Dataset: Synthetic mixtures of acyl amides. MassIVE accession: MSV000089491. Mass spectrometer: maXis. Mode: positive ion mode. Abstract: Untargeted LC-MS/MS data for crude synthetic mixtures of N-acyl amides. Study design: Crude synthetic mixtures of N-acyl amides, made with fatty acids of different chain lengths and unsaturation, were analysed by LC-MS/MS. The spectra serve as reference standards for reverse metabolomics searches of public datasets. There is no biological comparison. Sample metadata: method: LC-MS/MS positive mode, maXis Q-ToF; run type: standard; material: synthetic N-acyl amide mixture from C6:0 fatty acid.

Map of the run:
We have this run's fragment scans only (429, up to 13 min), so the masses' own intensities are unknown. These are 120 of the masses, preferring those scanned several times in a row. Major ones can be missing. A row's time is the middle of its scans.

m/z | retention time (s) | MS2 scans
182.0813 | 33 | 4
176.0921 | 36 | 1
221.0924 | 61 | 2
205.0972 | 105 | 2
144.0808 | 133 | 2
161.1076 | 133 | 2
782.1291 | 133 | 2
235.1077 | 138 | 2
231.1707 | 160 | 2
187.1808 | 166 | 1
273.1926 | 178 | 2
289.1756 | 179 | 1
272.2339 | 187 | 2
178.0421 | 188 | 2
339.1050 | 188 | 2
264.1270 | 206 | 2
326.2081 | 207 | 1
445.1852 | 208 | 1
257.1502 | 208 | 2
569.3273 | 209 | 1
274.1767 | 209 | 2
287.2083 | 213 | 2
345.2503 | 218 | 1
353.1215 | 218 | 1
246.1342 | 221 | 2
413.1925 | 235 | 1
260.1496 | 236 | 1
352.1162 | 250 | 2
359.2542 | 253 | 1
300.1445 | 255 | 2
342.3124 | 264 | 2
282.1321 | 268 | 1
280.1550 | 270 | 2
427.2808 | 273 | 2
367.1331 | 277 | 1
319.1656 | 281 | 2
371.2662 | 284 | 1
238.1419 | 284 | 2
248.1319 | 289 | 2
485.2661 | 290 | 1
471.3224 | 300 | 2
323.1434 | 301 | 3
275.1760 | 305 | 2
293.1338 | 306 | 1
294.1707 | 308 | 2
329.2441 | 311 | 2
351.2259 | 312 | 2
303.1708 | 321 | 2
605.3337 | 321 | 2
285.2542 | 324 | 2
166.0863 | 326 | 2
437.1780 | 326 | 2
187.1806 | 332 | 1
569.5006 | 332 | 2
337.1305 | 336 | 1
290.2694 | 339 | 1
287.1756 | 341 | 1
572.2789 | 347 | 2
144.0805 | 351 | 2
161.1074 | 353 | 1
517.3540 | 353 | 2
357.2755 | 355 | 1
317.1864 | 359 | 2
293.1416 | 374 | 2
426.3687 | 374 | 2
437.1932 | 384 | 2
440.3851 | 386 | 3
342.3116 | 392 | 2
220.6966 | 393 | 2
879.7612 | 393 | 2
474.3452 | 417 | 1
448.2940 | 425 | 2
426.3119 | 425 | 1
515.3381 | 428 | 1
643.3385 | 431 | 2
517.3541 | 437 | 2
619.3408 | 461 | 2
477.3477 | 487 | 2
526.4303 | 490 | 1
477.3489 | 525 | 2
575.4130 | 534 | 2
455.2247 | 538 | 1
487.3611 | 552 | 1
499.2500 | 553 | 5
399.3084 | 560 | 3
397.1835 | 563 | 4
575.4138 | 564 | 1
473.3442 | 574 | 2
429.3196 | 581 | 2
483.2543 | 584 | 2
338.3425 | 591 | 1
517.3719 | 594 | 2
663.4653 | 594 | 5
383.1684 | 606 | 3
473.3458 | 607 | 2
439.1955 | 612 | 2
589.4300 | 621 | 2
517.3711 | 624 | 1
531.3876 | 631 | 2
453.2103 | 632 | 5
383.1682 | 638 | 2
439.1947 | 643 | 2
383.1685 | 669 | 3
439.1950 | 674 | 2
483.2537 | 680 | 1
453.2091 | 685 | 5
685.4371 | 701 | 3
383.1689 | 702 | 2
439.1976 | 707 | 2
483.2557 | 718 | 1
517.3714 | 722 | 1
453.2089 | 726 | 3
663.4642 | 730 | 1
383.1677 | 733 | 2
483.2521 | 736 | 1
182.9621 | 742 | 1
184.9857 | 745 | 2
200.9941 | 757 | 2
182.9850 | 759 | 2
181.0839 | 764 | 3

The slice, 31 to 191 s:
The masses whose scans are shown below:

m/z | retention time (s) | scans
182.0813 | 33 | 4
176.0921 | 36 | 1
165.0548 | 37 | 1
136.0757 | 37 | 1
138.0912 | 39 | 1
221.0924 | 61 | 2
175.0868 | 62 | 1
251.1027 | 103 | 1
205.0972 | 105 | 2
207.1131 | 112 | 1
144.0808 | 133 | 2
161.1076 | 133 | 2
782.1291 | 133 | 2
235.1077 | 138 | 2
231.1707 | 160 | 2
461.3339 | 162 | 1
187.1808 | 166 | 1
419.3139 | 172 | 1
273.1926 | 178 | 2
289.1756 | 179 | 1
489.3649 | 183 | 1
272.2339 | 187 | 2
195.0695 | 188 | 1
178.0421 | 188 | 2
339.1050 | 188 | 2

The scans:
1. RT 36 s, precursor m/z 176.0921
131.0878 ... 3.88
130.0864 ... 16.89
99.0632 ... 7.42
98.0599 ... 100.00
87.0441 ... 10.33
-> Likely formula C7H13NO4 ([M+H]+, ion C7H14NO4+). Estimated probability 1.00. Class: Carboxylic acids and derivatives.
Annotated peaks:
130.0864: C6H12NO2+ (CH2O2 lost)
98.0599: C5H8NO+ (C2H6O3 lost)
87.0441: C4H7O2+ (C3H7NO2 lost)

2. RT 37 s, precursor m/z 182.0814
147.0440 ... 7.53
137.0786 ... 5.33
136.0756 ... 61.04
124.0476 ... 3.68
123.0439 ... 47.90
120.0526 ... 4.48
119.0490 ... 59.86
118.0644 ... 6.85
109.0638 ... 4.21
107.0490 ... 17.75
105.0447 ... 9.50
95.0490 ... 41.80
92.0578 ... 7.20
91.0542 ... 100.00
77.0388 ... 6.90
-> Level 2: Tyrosine | C9H11NO3 | [M+H]+ | NC(Cc1ccc(O)cc1)C(=O)O Regioisomers cannot be ruled out by MS2. Class: Organic acids and derivatives / Carboxylic acids and derivatives.
Annotated peaks:
147.0440: C9H7O2+ (H2O + NH3 lost)
136.0756: C8H10NO+ tyrosine immonium
123.0439: C7H7O2+ (C2H5NO lost)
119.0490: C8H7O+ (CH5NO2 lost)
118.0644: C8H8N+ (CH2O2 + H2O lost)
109.0638: C7H9O+ (C2H3NO2 lost)
107.0490: C7H7O+ hydroxybenzyl
95.0490: C6H7O+ (C3H5NO2 lost)
91.0542: C7H7+ benzyl/tropylium
77.0388: C6H5+ phenyl

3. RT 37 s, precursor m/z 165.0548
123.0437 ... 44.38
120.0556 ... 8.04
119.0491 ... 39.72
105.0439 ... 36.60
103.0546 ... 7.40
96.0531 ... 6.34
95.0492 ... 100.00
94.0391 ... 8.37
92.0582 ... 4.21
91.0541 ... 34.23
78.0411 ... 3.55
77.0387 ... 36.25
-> Appears at about the same time as scan 2, and together they fit one molecule, C9H11NO3, as [M+H]+ there and [M+H-NH3]+ here. The ion is then C9H9O3+.
Annotated peaks:
123.0437: C7H7O2+ (C2H2O lost)
119.0491: C8H7O+ (CH2O2 lost)
103.0546: C8H7+ (CH2O3 lost)
95.0492: C6H7O+ (C3H2O2 lost)
91.0541: C7H7+ (C2H2O3 lost)
77.0387: C6H5+ (C3H4O3 lost)

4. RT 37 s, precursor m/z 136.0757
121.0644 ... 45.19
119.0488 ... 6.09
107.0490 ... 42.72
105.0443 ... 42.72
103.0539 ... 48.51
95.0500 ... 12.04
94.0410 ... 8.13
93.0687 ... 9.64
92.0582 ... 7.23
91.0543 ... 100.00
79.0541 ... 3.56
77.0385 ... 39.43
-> Ion formula C8H10NO+; adduct and structure open. May be an in-source fragment. Estimated probability 1.00.
Annotated peaks:
119.0488: C8H7O+ (NH3 lost)
107.0490: C7H7O+ (CH3N lost)
95.0500: C6H7O+ (C2H3N lost)
91.0543: C7H7+ (CH3NO lost)
77.0385: C6H5+ (C2H5NO lost)

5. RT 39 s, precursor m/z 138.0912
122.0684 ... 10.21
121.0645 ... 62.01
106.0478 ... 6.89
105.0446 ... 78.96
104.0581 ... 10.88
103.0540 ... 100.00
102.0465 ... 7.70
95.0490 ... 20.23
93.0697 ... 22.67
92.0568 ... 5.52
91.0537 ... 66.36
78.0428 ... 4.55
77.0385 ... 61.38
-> Ion formula C8H12NO+; adduct and structure open. Estimated probability 1.00.
Annotated peaks:
121.0645: C8H9O+ (NH3 lost)
103.0540: C8H7+ (H2O + NH3 lost)
95.0490: C6H7O+ (C2H5N lost)
93.0697: C7H9+ (CH3NO lost)
91.0537: C7H7+ (CH5NO lost)
77.0385: C6H5+ (C2H7NO lost)

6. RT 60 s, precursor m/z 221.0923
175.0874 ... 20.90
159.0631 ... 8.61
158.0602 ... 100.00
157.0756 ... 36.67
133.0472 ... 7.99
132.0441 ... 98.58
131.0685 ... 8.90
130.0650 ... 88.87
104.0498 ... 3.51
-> Likely formula C11H12N2O3 ([M+H]+, ion C11H13N2O3+). Estimated probability 0.99. Class: Indoles and derivatives.
Possible structures for C11H12N2O3 [M+H]+ (probability):
Oxindolylalanine, NC(CC1C(=O)Nc2ccccc21)C(=O)O, p=0.39
2-amino-3-(3-hydroxyindol-3-yl)propanoic acid, NC(CC1(O)C=Nc2ccccc21)C(=O)O, p=0.05
2-(3-amino-2-oxo-3,4-dihydro-1H-quinolin-4-yl)acetic acid, NC1C(=O)Nc2ccccc2C1CC(=O)O, p=0.04
NC1CC2(O)C(O)c3ccccc3N2C1=O (in silico), p=0.03
something else, p=0.49
Annotated peaks:
175.0874: C10H11N2O+ (CH2O2 lost)
158.0602: C10H8NO+ (CH5NO2 lost)
157.0756: C10H9N2+ (CH2O2 + H2O lost)
132.0441: C8H6NO+ (C3H7NO2 lost)
130.0650: C9H8N+ (C2H5NO3 lost)

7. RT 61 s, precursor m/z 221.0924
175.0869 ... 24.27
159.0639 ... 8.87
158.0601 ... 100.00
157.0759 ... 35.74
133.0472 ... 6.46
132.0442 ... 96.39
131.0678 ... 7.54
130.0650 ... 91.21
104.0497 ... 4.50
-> Likely formula C11H12N2O3 ([M+H]+, ion C11H13N2O3+). Estimated probability 0.99. Class: Indoles and derivatives.
Possible structures for C11H12N2O3 [M+H]+ (probability):
Oxindolylalanine, NC(CC1C(=O)Nc2ccccc21)C(=O)O, p=0.39
2-amino-3-(3-hydroxyindol-3-yl)propanoic acid, NC(CC1(O)C=Nc2ccccc21)C(=O)O, p=0.05
2-(3-amino-2-oxo-3,4-dihydro-1H-quinolin-4-yl)acetic acid, NC1C(=O)Nc2ccccc2C1CC(=O)O, p=0.04
NC1CC2(O)C(O)c3ccccc3N2C1=O (in silico), p=0.03
something else, p=0.49
Annotated peaks:
175.0869: C10H11N2O+ (CH2O2 lost)
158.0601: C10H8NO+ (CH5NO2 lost)
157.0759: C10H9N2+ (CH2O2 + H2O lost)
132.0442: C8H6NO+ (C3H7NO2 lost)
130.0650: C9H8N+ (C2H5NO3 lost)
104.0497: C7H6N+ (C4H7NO3 lost)

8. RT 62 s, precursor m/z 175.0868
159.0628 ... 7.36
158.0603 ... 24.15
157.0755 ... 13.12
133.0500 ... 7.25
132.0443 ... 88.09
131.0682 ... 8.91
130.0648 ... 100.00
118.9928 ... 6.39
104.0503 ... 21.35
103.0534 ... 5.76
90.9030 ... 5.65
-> Likely formula C10H10N2O ([M+H]+, ion C10H11N2O+). Estimated probability 0.90.
Annotated peaks:
158.0603: C10H8NO+ (NH3 lost)
157.0755: C10H9N2+ (H2O lost)
132.0443: C8H6NO+ (C2H5N lost)
130.0648: C9H8N+ (CH3NO lost)
104.0503: C7H6N+ (C3H5NO lost)
103.0534: C8H7+ (C2H4N2O lost)

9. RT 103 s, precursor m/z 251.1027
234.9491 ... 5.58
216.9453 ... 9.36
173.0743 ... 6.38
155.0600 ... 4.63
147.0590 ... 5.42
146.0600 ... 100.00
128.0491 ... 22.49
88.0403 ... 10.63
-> Ion formula C12H15N2O4+; adduct and structure open. Estimated probability 0.98.
Annotated peaks:
155.0600: C10H7N2+
146.0600: C9H8NO+ (C3H7NO3 lost)
128.0491: C9H6N+ (C3H9NO4 lost)

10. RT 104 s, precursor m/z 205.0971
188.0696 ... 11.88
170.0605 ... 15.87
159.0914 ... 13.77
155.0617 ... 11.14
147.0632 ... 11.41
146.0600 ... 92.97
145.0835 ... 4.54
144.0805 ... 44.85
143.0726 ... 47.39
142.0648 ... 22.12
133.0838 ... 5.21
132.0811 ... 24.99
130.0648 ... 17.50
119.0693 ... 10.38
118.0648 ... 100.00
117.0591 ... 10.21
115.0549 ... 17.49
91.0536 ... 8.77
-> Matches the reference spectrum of Tryptophan. Formula C11H12N2O2, ion [M+H]+, structure c1ccc2c(CC(N)C(=O)O)c[nH]c2c1.
Annotated peaks:
188.0696: C11H10NO2+ (NH3 lost)
170.0605: C11H8NO+ (H2O + NH3 lost)
159.0914: C10H11N2+ tryptophan immonium
146.0600: C9H8NO+ (C2H5NO lost)
144.0805: C10H10N+ (CH3NO2 lost)
143.0726: C10H9N+•
142.0648: C10H8N+ (CH5NO2 lost)
132.0811: C9H10N+ (C2H3NO2 lost)
130.0648: C9H8N+ indolylmethyl (quinolinium)
118.0648: C8H8N+ (C3H5NO2 lost)
115.0549: C9H7+ (C2H6N2O2 lost)
91.0536: C7H7+ (C4H6N2O2 lost)

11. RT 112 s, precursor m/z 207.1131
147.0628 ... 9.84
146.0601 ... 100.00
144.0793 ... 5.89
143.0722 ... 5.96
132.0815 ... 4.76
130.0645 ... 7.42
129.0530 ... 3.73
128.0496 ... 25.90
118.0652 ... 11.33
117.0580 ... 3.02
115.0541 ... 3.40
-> Ion formula C11H15N2O2+; adduct and structure open. Estimated probability 0.98.
Annotated peaks:
146.0601: C9H8NO+ (C2H7NO lost)
132.0815: C9H10N+ (C2H5NO2 lost)
130.0645: C9H8N+ (C2H7NO2 lost)
128.0496: C9H6N+
118.0652: C8H8N+ (C3H7NO2 lost)

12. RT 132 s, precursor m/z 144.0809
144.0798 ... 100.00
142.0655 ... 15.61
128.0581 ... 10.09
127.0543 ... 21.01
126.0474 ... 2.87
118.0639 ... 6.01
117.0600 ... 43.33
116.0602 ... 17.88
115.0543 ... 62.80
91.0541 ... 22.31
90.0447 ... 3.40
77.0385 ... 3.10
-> Ion formula C10H10N+; adduct and structure open. Estimated probability 1.00. Class: Indoles and derivatives.
Annotated peaks:
144.0798: C10H10N+ (precursor)
127.0543: C10H7+ (NH3 lost)
115.0543: C9H7+ (CH3N lost)
91.0541: C7H7+ (C3H3N lost)
77.0385: C6H5+ (C4H5N lost)

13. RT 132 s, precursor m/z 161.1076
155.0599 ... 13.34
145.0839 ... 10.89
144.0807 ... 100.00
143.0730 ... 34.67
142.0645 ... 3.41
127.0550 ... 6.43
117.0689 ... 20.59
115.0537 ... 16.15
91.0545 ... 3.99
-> Likely Tryptamine, NCCc1c[nH]c2ccccc12 (C10H12N2, [M+H]+). Estimated probability 0.83. Class: Indoles and derivatives.
Possible structures for C10H12N2 [M+H]+ (probability):
Tryptamine, NCCc1c[nH]c2ccccc12, p=0.83
something else, p=0.17
Annotated peaks:
144.0807: C10H10N+ (NH3 lost)
143.0730: C10H9N+•
117.0689: C9H9+ (CH4N2 lost)
115.0537: C9H7+ (CH6N2 lost)

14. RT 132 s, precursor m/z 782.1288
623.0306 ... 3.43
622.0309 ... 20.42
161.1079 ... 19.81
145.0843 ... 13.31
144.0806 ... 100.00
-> Fragments with one fitting formula: 161.1079 C10H13N2+, 144.0806 C10H10N+.

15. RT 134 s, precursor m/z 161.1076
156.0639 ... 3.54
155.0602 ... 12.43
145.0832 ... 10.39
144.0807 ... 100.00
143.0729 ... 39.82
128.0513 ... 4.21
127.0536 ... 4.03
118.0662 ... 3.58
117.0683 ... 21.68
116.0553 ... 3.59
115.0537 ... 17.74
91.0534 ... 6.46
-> Likely Tryptamine, NCCc1c[nH]c2ccccc12 (C10H12N2, [M+H]+). Estimated probability 0.83. Class: Indoles and derivatives.
Possible structures for C10H12N2 [M+H]+ (probability):
Tryptamine, NCCc1c[nH]c2ccccc12, p=0.83
something else, p=0.17
Annotated peaks:
144.0807: C10H10N+ (NH3 lost)
143.0729: C10H9N+•
115.0537: C9H7+ (CH6N2 lost)
91.0534: C7H7+ (C3H6N2 lost)

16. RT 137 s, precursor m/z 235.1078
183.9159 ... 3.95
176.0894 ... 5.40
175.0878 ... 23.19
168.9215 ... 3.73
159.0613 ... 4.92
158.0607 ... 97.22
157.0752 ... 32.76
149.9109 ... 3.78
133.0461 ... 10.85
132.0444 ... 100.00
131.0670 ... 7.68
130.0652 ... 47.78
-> Ion formula probably C12H15N2O3+. The call may need more than this one scan. Estimated probability 0.58.
Annotated peaks:
158.0607: C10H8NO+ (C2H7NO2 lost)
157.0752: C10H9N2+ (C2H6O3 lost)
132.0444: C8H6NO+ (C4H9NO2 lost)
130.0652: C9H8N+ (C3H7NO3 lost)

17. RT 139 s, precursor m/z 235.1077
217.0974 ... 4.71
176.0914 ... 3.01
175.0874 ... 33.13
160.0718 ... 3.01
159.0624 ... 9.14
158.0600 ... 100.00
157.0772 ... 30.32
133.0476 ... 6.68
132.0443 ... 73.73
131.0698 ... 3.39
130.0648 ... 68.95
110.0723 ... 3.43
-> Likely formula C12H14N2O3 ([M+H]+, ion C12H15N2O3+). Estimated probability 0.88.
Possible structures for C12H14N2O3 [M+H]+ (probability):
COC(=O)C(N)CC1C(=O)Nc2ccccc21 (in silico), p=0.15
COC(=O)CC1c2ccccc2NC(=O)C1N, p=0.05
COC(=O)C1CC2c3ccccc3NOC2N1, p=0.05
COC(=O)C1CC2(O)c3ccccc3NC2N1, p=0.05
something else, p=0.70
Annotated peaks:
217.0974: C12H13N2O2+ (H2O lost)
175.0874: C10H11N2O+ (C2H4O2 lost)
158.0600: C10H8NO+ (C2H7NO2 lost)
132.0443: C8H6NO+ (C4H9NO2 lost)
130.0648: C9H8N+ (C3H7NO3 lost)

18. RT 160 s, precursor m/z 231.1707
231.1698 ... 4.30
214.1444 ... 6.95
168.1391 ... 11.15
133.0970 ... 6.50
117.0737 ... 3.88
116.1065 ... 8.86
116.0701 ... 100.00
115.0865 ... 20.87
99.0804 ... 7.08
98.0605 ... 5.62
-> Ion formula C11H23N2O3+; adduct and structure open. Estimated probability 1.00. Class: Carboxylic acids and derivatives.
Annotated peaks:
231.1698: C11H23N2O3+ (precursor)
214.1444: C11H20NO3+ (NH3 lost)
168.1391: C10H18NO+ (CH5NO2 lost)
133.0970: C5H13N2O2+ (C6H10O lost)
116.1065: C6H14NO+ (C5H9NO2 lost)
116.0701: C5H10NO2+ (C6H13NO lost)
115.0865: C5H11N2O+ (C6H12O2 lost)
99.0804: C6H11O+ (C5H12N2O2 lost)
98.0605: C5H8NO+ (C6H15NO2 lost)

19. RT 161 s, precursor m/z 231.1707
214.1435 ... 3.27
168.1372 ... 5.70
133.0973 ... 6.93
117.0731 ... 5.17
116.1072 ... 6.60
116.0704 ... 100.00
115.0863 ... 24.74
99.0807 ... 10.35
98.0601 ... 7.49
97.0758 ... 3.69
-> Level 2: Ornithine-C6:0 | C11H22N2O3 | [M+H]+ | O=C(CCCCC)NC(CCCN)C(=O)O.
Annotated peaks:
214.1435: C11H20NO3+ (NH3 lost)
133.0973: C5H13N2O2+ (C6H10O lost)
116.1072: C6H14NO+ (C5H9NO2 lost)
116.0704: C5H10NO2+ (C6H13NO lost)
115.0863: C5H11N2O+ (C6H12O2 lost)
99.0807: C6H11O+ (C5H12N2O2 lost)
98.0601: C5H8NO+ (C6H15NO2 lost)
97.0758: C5H9N2+ (C6H14O3 lost)

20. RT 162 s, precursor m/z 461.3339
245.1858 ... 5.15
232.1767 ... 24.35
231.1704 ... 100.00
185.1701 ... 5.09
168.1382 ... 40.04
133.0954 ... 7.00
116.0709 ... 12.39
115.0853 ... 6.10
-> Elutes with scan 19, and the two masses fit one molecule, C11H22N2O3, as [M+H]+ there and [2M+H]+ here. The ion is then C22H45N4O6+.
Annotated peaks:
245.1858: C12H25N2O3+
231.1704: C11H23N2O3+
168.1382: C10H18NO+
116.0709: C5H10NO2+

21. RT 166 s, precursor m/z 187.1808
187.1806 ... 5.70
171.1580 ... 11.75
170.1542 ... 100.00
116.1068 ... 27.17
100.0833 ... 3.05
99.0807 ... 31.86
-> Likely formula C10H22N2O ([M+H]+, ion C10H23N2O+). Estimated probability 0.97.
Annotated peaks:
187.1806: C10H23N2O+ (precursor)
170.1542: C10H20NO+ (NH3 lost)
116.1068: C6H14NO+ (C4H9N lost)
99.0807: C6H11O+ (C4H12N2 lost)

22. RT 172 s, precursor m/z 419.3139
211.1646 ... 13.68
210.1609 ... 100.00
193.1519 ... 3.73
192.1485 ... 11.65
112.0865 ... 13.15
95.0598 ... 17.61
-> Ion formula probably C22H39N6O2+. Estimated probability 0.66.
Annotated peaks:
210.1609: C11H20N3O+
112.0865: C5H10N3+
95.0598: C5H7N2+

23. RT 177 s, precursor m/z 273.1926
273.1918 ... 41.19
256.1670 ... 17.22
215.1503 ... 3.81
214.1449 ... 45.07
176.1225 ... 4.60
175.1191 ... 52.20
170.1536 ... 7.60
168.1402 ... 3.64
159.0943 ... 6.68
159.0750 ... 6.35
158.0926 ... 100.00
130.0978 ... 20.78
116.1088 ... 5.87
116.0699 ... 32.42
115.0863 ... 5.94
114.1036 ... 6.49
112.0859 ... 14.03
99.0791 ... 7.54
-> Putatively Arg-C6:0 (C12H24N4O3, [M+H]+): CCCCCC(=O)NC(CCCN=C(N)N)C(=O)O.
Annotated peaks:
273.1918: C12H25N4O3+ (precursor)
175.1191: C6H15N4O2+ (C6H10O lost)
170.1536: C10H20NO+ (C2H5N3O2 lost)
158.0926: C6H12N3O2+ (C6H13NO lost)
130.0978: C5H12N3O+ (C7H13NO2 lost)
116.0699: C5H10NO2+ (C7H15N3O lost)
115.0863: C5H11N2O+ (C7H14N2O2 lost)
112.0859: C5H10N3+ (C7H15NO3 lost)

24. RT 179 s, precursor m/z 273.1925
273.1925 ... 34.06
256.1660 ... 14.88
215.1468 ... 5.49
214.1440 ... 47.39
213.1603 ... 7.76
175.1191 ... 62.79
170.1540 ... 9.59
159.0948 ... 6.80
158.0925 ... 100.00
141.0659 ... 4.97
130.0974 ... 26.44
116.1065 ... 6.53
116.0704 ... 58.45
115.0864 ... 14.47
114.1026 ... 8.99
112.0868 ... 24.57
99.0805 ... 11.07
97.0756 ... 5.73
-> C12H24N4O3, seen as [M+H]+. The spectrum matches Arg-C6:0, CCCCCC(=O)NC(CCCN=C(N)N)C(=O)O (MSI level 2).
Annotated peaks:
273.1925: C12H25N4O3+ (precursor)
256.1660: C12H22N3O3+ (NH3 lost)
214.1440: C11H20NO3+ (CH5N3 lost)
213.1603: C11H21N2O2+ (CH4N2O lost)
175.1191: C6H15N4O2+ (C6H10O lost)
170.1540: C10H20NO+ (C2H5N3O2 lost)
158.0925: C6H12N3O2+ (C6H13NO lost)
141.0659: C6H9N2O2+ (C6H16N2O lost)
130.0974: C5H12N3O+ (C7H13NO2 lost)
116.1065: C6H14NO+ (C6H11N3O2 lost)
116.0704: C5H10NO2+ (C7H15N3O lost)
115.0864: C5H11N2O+ (C7H14N2O2 lost)
114.1026: C5H12N3+ (C7H13NO3 lost)
112.0868: C5H10N3+ (C7H15NO3 lost)
99.0805: C6H11O+ (C6H14N4O2 lost)
97.0756: C5H9N2+ (C7H16N2O3 lost)

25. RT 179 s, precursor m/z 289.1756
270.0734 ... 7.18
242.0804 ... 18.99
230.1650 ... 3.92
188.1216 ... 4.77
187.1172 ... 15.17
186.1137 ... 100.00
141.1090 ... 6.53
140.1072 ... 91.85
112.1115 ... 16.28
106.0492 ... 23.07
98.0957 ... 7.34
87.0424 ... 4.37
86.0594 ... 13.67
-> Fragments with one fitting formula: 140.1072 C8H14NO+, 112.1115 C7H14N+, 106.0492 C3H8NO3+, 86.0594 C4H8NO+.

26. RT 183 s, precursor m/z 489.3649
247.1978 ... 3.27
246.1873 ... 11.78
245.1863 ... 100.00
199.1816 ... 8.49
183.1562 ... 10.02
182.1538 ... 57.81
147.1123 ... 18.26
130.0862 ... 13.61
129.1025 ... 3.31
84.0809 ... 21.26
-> Ion formula probably C24H49N4O6+. Estimated probability 0.72.
Annotated peaks:
245.1863: C12H25N2O3+
182.1538: C11H20NO+
147.1123: C6H15N2O2+
130.0862: C6H12NO2+
84.0809: C5H10N+

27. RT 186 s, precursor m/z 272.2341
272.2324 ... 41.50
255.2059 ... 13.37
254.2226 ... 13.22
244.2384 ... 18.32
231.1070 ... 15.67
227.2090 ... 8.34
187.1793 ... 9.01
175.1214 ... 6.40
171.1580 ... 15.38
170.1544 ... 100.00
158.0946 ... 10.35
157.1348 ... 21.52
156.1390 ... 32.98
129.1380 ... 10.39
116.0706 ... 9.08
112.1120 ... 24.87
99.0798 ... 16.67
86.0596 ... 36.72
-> Ion formula probably C14H30N3O2+. Estimated probability 0.53.
Annotated peaks:
272.2324: C14H30N3O2+ (precursor)
255.2059: C14H27N2O2+ (NH3 lost)
254.2226: C14H28N3O+ (H2O lost)
244.2384: C13H30N3O+ (CO lost)
170.1544: C10H20NO+ (C4H10N2O lost)
156.1390: C9H18NO+ (C5H12N2O lost)
129.1380: C7H17N2+ (C7H13NO2 lost)
116.0706: C5H10NO2+ (C9H20N2 lost)
112.1120: C7H14N+ (C7H16N2O2 lost)
99.0798: C6H11O+ (C8H19N3O lost)
86.0596: C4H8NO+ (C10H22N2O lost)

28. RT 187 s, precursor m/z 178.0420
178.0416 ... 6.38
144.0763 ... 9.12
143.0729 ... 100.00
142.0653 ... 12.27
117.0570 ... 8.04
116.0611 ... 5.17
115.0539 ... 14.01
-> Likely formula C10H8ClN ([M+H]+, ion C10H9ClN+). Estimated probability 0.97.
Annotated peaks:
178.0416: C10H9ClN+ (precursor)
143.0729: C10H9N+•
142.0653: C10H8N+ (HCl lost)
115.0539: C9H7+ (CH2ClN lost)

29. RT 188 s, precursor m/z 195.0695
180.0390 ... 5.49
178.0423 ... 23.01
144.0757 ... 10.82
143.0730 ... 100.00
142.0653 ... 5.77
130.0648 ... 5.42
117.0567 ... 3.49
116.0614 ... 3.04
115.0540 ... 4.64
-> Precursor loses NH3 to 178.0423. Fragments with one fitting formula: 142.0653 C10H8N+, 130.0648 C9H8N+.

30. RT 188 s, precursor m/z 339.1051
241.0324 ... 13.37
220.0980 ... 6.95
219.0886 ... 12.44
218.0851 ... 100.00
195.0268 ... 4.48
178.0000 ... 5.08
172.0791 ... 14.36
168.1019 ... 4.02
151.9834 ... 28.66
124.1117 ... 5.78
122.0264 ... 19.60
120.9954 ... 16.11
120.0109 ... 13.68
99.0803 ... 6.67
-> Tentatively CCCCCC(=O)NC(CSSCC(N)C(=O)O)C(=O)O (C12H22N2O5S2, [M+H]+). Estimated probability 0.61. Class: Carboxylic acids and derivatives.
Possible structures for C12H22N2O5S2 [M+H]+ (probability):
CCCCCC(=O)NC(CSSCC(N)C(=O)O)C(=O)O, p=0.61
something else, p=0.39
Annotated peaks:
218.0851: C9H16NO3S+ (C3H7NO2S lost)
178.0000: C5H8NO2S2+ (C7H15NO3 lost)
172.0791: C8H14NOS+ (C4H9NO4S lost)
168.1019: C9H14NO2+ (C3H9NO3S2 lost)
151.9834: C3H6NO2S2+ (C9H17NO3 lost)
124.1117: C8H14N+
122.0264: C3H8NO2S+
120.9954: C3H5O3S+
120.0109: C3H6NO2S+
99.0803: C6H11O+

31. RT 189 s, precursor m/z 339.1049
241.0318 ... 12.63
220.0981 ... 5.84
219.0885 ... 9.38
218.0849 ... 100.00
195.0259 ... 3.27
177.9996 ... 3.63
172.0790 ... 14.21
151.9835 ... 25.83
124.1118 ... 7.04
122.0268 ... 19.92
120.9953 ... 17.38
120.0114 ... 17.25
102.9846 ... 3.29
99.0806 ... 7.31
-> Tentatively CCCCCC(=O)NC(CSSCC(N)C(=O)O)C(=O)O (C12H22N2O5S2, [M+H]+). Estimated probability 0.60. Class: Carboxylic acids and derivatives.
Possible structures for C12H22N2O5S2 [M+H]+ (probability):
CCCCCC(=O)NC(CSSCC(N)C(=O)O)C(=O)O, p=0.60
something else, p=0.40
Annotated peaks:
241.0318: C6H13N2O4S2+ (C6H10O lost)
218.0849: C9H16NO3S+ (C3H7NO2S lost)
172.0790: C8H14NOS+ (C4H9NO4S lost)
151.9835: C3H6NO2S2+ (C9H17NO3 lost)
124.1118: C8H14N+
122.0268: C3H8NO2S+
120.9953: C3H5O3S+
120.0114: C3H6NO2S+
99.0806: C6H11O+

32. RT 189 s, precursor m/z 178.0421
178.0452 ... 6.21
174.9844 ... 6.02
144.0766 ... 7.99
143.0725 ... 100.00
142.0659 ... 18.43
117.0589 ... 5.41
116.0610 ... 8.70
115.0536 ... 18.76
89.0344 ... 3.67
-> Precursor loses HCl to 142.0659. Fragments with one fitting formula: 115.0536 C9H7+.

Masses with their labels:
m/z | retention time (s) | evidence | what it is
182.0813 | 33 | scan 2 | putatively Tyrosine, C9H11NO3 [M+H]+
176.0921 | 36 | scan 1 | probably C7H13NO4 [M+H]+
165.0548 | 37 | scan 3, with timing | probably [M+H-NH3]+ of the molecule that gives 182.0813 (putatively Tyrosine)
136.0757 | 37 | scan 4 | C8H10NO+
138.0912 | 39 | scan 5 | C8H12NO+
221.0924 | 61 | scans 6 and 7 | probably C11H12N2O3 [M+H]+
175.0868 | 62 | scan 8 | probably C10H10N2O [M+H]+
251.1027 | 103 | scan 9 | C12H15N2O4+
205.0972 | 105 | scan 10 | putatively Tryptophan, C11H12N2O2 [M+H]+
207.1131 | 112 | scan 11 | C11H15N2O2+
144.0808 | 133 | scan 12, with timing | probably [M+H-NH3]+ of the molecule that gives 161.1076 (likely Tryptamine)
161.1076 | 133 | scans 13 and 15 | likely Tryptamine, C10H12N2 [M+H]+
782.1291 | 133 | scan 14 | not assigned
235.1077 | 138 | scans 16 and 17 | probably C12H14N2O3 [M+H]+
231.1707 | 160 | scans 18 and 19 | putatively Ornithine-C6:0, C11H22N2O3 [M+H]+
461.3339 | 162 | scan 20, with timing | probably [2M+H]+ of the molecule that gives 231.1707 (putatively Ornithine-C6:0)
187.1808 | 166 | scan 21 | probably C10H22N2O [M+H]+
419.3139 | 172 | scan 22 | tentatively C22H39N6O2+
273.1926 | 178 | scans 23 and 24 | putatively Arg-C6:0, C12H24N4O3 [M+H]+
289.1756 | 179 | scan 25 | not assigned
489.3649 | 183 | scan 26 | tentatively C24H49N4O6+
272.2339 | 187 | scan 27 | tentatively C14H30N3O2+
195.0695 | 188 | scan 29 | not assigned
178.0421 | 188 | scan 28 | probably C10H8ClN [M+H]+
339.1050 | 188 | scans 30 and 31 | tentatively CCCCCC(=O)NC(CSSCC(N)C(=O)O)C(=O)O, C12H22N2O5S2 [M+H]+

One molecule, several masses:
- At 33 s, 2 masses probably come from one molecule, putatively Tyrosine (C9H11NO3): 182.0813 [M+H]+ and 165.0548 [M+H-NH3]+.
- At 133 s, 2 masses probably come from one molecule, likely Tryptamine (C10H12N2): 161.1076 [M+H]+ and 144.0808 [M+H-NH3]+.
- At 160 s, 2 masses probably come from one molecule, putatively Ornithine-C6:0 (C11H22N2O3): 231.1707 [M+H]+ and 461.3339 [2M+H]+.